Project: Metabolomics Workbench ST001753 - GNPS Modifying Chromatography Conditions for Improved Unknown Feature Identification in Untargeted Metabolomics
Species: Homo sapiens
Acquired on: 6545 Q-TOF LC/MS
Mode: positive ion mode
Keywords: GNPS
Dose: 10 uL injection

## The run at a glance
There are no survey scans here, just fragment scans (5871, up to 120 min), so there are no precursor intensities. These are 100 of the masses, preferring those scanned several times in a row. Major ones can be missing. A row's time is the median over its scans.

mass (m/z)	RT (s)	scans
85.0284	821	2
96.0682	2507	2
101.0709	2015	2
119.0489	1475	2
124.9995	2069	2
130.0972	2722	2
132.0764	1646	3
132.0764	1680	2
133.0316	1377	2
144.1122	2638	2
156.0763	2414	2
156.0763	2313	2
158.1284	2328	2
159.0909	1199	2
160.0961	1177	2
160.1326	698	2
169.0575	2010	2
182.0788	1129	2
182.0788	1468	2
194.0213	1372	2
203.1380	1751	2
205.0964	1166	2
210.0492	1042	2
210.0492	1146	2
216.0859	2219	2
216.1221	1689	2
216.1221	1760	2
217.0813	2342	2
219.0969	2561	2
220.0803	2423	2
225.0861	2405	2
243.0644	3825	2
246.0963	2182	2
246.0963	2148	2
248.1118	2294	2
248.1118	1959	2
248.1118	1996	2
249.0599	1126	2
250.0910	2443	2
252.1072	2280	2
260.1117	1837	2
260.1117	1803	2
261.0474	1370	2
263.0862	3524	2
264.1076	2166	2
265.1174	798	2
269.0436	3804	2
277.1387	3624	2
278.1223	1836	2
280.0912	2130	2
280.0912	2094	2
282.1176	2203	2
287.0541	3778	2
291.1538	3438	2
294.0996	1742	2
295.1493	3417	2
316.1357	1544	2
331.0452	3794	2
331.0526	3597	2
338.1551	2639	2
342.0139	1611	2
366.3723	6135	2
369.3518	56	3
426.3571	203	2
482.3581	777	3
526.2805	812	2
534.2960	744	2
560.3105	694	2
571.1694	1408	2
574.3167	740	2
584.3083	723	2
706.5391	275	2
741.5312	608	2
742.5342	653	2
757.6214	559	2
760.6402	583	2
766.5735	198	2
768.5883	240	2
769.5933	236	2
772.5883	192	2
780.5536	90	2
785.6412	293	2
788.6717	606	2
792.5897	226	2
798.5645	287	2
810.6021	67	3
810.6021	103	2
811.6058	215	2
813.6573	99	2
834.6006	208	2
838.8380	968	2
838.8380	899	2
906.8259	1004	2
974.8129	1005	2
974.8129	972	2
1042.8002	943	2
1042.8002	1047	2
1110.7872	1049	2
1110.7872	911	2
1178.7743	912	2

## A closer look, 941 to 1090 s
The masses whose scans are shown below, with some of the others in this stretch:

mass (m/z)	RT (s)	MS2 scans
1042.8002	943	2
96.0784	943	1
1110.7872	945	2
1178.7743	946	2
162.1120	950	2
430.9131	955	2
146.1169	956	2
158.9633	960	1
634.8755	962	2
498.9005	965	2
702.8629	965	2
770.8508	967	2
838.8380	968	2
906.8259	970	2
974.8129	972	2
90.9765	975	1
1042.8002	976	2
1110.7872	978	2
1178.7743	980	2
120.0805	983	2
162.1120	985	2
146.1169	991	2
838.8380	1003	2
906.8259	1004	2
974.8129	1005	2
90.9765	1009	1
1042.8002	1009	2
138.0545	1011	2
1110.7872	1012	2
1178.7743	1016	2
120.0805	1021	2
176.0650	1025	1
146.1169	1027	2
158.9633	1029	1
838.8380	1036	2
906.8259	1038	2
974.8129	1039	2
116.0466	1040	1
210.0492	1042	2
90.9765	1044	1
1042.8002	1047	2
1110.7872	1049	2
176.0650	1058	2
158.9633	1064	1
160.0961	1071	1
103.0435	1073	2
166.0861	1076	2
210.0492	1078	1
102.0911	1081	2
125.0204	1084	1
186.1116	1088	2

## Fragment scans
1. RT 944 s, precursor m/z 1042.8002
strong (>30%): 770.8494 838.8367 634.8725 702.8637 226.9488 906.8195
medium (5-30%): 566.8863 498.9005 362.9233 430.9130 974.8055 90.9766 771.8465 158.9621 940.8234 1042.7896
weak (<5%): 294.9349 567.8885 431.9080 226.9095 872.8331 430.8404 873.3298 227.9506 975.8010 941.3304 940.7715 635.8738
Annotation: Likely salt cluster ion.

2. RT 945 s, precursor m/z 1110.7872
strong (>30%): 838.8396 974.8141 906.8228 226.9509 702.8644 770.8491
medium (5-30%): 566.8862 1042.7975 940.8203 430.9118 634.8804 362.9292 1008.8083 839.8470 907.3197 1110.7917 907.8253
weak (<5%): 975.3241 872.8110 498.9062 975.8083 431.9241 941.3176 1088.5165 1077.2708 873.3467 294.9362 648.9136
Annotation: Likely salt cluster ion.

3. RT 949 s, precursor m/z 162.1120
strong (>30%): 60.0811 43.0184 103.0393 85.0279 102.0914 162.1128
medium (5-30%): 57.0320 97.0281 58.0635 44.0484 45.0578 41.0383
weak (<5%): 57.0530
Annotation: Ion formula C7H16NO3+; adduct and structure open. Class: Organonitrogen compounds.
Peak assignments: 41.0383 = C3H5+ loss of C4H11NO3; 43.0184 = C2H3O+ loss of C5H13NO2; 44.0484 = C2H6N+ loss of C5H10O3; 60.0811 = C3H10N+ loss of C4H6O3; 85.0279 = C4H5O2+; 102.0914 = C5H12NO+ loss of C2H4O2; 103.0393 = C4H7O3+ loss of C3H9N; 162.1128 = C7H16NO3+ (precursor)

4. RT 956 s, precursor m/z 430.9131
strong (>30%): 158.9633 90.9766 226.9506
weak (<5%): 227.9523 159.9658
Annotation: Likely salt cluster ion.

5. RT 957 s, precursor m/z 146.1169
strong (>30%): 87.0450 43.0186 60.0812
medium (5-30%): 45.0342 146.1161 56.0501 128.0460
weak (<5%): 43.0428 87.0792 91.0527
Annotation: Likely formula C7H16NO2 ([M]+, ion C7H16NO2+).
Peak assignments: 43.0186 = C2H3O+ loss of C5H13NO; 45.0342 = C2H5O+ loss of C5H11NO; 56.0501 = C3H6N+ loss of C4H10O2; 60.0812 = C3H10N+ loss of C4H6O2; 87.0450 = C4H7O2+ loss of C3H9N; 146.1161 = C7H16NO2+ (precursor)
Chance of each structure for C7H16NO2 [M]+: Deoxycarnitine, C[N+](C)(C)CCCC(=O)O (0.49); Acetylcholine, CC(=O)OCC[N+](C)(C)C (0.10); something else (0.41)

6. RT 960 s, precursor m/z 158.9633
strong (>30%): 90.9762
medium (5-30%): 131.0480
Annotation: Likely salt cluster ion.

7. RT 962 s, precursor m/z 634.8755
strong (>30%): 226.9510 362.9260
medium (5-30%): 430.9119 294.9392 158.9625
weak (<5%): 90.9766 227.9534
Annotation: Likely salt cluster ion.

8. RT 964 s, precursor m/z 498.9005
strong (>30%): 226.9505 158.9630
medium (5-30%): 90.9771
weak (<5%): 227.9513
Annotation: Likely salt cluster ion.

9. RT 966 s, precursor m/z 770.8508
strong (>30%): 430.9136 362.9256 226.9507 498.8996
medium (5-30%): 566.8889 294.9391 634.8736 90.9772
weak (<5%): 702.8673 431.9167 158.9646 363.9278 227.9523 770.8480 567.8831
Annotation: Likely salt cluster ion.

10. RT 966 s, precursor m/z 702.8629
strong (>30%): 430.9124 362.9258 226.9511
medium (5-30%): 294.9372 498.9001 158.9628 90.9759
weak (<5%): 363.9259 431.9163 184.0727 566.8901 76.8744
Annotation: Likely salt cluster ion.

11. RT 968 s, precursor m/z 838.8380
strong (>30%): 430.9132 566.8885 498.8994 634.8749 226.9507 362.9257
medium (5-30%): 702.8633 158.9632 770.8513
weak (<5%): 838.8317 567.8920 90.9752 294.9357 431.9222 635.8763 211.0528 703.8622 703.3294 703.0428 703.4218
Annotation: Likely salt cluster ion.

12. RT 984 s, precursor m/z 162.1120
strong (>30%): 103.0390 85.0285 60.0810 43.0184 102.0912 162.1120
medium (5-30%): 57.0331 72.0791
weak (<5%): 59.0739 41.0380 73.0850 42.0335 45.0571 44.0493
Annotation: Ion formula C7H16NO3+; adduct and structure open. Class: Organonitrogen compounds.
Peak assignments: 41.0380 = C3H5+ loss of C4H11NO3; 43.0184 = C2H3O+ loss of C5H13NO2; 57.0331 = C3H5O+ loss of C4H11NO2; 60.0810 = C3H10N+ loss of C4H6O3; 85.0285 = C4H5O2+; 102.0912 = C5H12NO+ loss of C2H4O2; 103.0390 = C4H7O3+ loss of C3H9N; 162.1120 = C7H16NO3+ (precursor)

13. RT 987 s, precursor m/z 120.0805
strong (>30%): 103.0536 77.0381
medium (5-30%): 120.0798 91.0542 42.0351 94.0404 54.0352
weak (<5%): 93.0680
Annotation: Ion formula C8H10N+; adduct and structure open.
Peak assignments: 77.0381 = C6H5+ loss of C2H5N; 91.0542 = C7H7+ loss of CH3N; 103.0536 = C8H7+ loss of NH3; 120.0798 = C8H10N+ (precursor)

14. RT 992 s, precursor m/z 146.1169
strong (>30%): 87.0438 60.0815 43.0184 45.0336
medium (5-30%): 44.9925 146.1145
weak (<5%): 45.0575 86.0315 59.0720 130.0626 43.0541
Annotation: Likely formula C7H16NO2 ([M]+, ion C7H16NO2+).
Peak assignments: 43.0184 = C2H3O+ loss of C5H13NO; 45.0336 = C2H5O+ loss of C5H11NO; 60.0815 = C3H10N+ loss of C4H6O2; 87.0438 = C4H7O2+ loss of C3H9N
Chance of each structure for C7H16NO2 [M]+: Deoxycarnitine, C[N+](C)(C)CCCC(=O)O (0.50); Acetylcholine, CC(=O)OCC[N+](C)(C)C (0.10); something else (0.40)

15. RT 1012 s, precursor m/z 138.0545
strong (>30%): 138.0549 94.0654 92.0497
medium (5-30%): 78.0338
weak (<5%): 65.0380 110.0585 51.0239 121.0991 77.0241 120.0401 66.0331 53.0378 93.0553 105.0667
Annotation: Ion formula C7H8NO2+; adduct and structure open. Class: Pyridines and derivatives.
Peak assignments: 51.0239 = C4H3+ loss of C3H5NO2; 65.0380 = C5H5+ loss of C2H3NO2; 78.0338 = C5H4N+ loss of C2H4O2; 92.0497 = C6H6N+ loss of CH2O2; 94.0654 = C6H8N+ loss of CO2; 138.0549 = C7H8NO2+ (precursor)

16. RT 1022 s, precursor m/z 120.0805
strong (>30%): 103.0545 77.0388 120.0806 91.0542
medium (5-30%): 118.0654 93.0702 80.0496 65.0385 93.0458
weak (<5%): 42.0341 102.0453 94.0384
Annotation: Ion formula C8H10N+; adduct and structure open.
Peak assignments: 42.0341 = C2H4N+ loss of C6H6; 65.0385 = C5H5+ loss of C3H5N; 77.0388 = C6H5+ loss of C2H5N; 80.0496 = C5H6N+ loss of C3H4; 91.0542 = C7H7+ loss of CH3N; 93.0702 = C7H9+ loss of HCN; 103.0545 = C8H7+ loss of NH3; 120.0806 = C8H10N+ (precursor)

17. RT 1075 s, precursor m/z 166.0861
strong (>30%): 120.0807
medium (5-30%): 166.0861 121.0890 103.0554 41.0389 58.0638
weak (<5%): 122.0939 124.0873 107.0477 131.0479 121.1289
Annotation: C9H11NO2, seen as [M+H]+; assigned to Phenylalanine, NC(Cc1ccccc1)C(=O)O. Class: Carboxylic acids and derivatives.
Peak assignments: 41.0389 = C3H5+ loss of C6H7NO2; 120.0807 = C8H10N+ phenylalanine immonium; 121.0890 = C8H11N+•; 166.0861 = C9H12NO2+ (precursor)
Chance of each structure for C9H11NO2 [M+H]+: Phenylalanine, NC(Cc1ccccc1)C(=O)O (0.91); something else (0.09)

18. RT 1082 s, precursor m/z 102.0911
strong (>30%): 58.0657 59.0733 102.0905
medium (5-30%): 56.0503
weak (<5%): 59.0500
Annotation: Ion formula C5H12NO+; adduct and structure open. May be an in-source fragment.
Peak assignments: 56.0503 = C3H6N+ loss of C2H6O; 58.0657 = C3H8N+ loss of C2H4O; 102.0905 = C5H12NO+ (precursor)

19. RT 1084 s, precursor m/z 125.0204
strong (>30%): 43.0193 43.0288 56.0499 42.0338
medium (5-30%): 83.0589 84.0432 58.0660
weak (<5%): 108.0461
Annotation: Ion formula C4H6NaO3+; adduct and structure open. Another ion of the same compound would help confirm this. Much of the strong signal is not assigned to this ion.

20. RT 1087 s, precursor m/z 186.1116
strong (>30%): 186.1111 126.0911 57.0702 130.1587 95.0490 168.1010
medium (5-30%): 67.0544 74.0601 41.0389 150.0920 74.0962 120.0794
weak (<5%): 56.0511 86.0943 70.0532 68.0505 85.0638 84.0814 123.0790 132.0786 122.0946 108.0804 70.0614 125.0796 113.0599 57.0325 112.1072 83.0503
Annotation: Likely formula C9H15NO3 ([M+H]+, ion C9H16NO3+).
Peak assignments: 41.0389 = C3H5+ loss of C6H11NO3; 57.0702 = C4H9+ loss of C5H7NO3; 67.0544 = C5H7+ loss of C4H9NO3; 68.0505 = C4H6N+ loss of C5H10O3; 74.0601 = C3H8NO+ loss of C6H8O2; 74.0962 = C4H12N+ loss of C5H4O3; 84.0814 = C5H10N+ loss of C4H6O3; 85.0638 = C5H9O+ loss of C4H7NO2; 95.0490 = C6H7O+ loss of C3H9NO2; 126.0911 = C7H12NO+ loss of C2H4O2; 150.0920 = C9H12NO+ loss of 2 H2O; 168.1010 = C9H14NO2+ loss of H2O; 186.1111 = C9H16NO3+ (precursor)
Chance of each structure for C9H15NO3 [M+H]+: Ecgonine, CN1C2CCC1C(C(=O)O)C(O)C2 (0.12); something else (0.88)

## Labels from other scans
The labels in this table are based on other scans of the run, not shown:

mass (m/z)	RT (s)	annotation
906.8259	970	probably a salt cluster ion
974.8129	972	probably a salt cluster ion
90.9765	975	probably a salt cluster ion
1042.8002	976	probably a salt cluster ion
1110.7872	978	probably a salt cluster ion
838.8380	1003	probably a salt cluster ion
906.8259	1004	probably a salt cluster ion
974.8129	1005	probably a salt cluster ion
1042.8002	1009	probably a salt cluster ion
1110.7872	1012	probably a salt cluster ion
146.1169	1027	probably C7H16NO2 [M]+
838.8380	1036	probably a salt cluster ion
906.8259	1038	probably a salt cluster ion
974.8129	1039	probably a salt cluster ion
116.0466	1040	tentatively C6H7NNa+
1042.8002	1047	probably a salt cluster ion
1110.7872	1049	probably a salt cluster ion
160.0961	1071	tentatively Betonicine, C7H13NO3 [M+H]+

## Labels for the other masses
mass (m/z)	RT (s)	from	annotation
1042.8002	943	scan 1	probably a salt cluster ion
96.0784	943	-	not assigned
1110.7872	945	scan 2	probably a salt cluster ion
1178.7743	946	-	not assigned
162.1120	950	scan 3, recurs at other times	C7H16NO3+ (perhaps background, or a peak's tail)
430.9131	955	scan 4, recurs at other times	probably a salt cluster ion (perhaps background, or a peak's tail)
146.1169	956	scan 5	probably C7H16NO2 [M]+
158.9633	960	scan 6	probably a salt cluster ion
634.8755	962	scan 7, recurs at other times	probably a salt cluster ion (perhaps background, or a peak's tail)
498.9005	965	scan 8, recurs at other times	probably a salt cluster ion (perhaps background, or a peak's tail)
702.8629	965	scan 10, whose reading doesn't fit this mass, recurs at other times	not assigned (perhaps background, or a peak's tail)
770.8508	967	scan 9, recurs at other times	probably a salt cluster ion (perhaps background, or a peak's tail)
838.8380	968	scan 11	probably a salt cluster ion
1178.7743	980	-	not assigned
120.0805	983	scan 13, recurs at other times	C8H10N+ (perhaps background, or a peak's tail)
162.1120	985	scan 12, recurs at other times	C7H16NO3+ (perhaps background, or a peak's tail)
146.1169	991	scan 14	probably C7H16NO2 [M]+
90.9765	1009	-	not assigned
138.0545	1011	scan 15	C7H8NO2+
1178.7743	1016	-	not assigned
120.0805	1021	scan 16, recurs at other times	C8H10N+ (perhaps background, or a peak's tail)
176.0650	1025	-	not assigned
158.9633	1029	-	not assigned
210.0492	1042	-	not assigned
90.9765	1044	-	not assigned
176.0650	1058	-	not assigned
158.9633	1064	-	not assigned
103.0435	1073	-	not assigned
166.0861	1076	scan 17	Phenylalanine, C9H11NO2 [M+H]+
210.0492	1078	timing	probably [M+2Na-H]+ of the molecule that gives 166.0861 (Phenylalanine)
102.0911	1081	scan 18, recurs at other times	C5H12NO+ (perhaps background, or a peak's tail)
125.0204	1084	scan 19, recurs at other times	probably C4H6NaO3+ (the spectrum may be mixed) (perhaps background, or a peak's tail)
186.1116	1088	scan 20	probably C9H15NO3 [M+H]+

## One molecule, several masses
- At 1076 s, 2 masses probably come from one molecule, Phenylalanine (C9H11NO2): 166.0861 [M+H]+ and 210.0492 [M+2Na-H]+.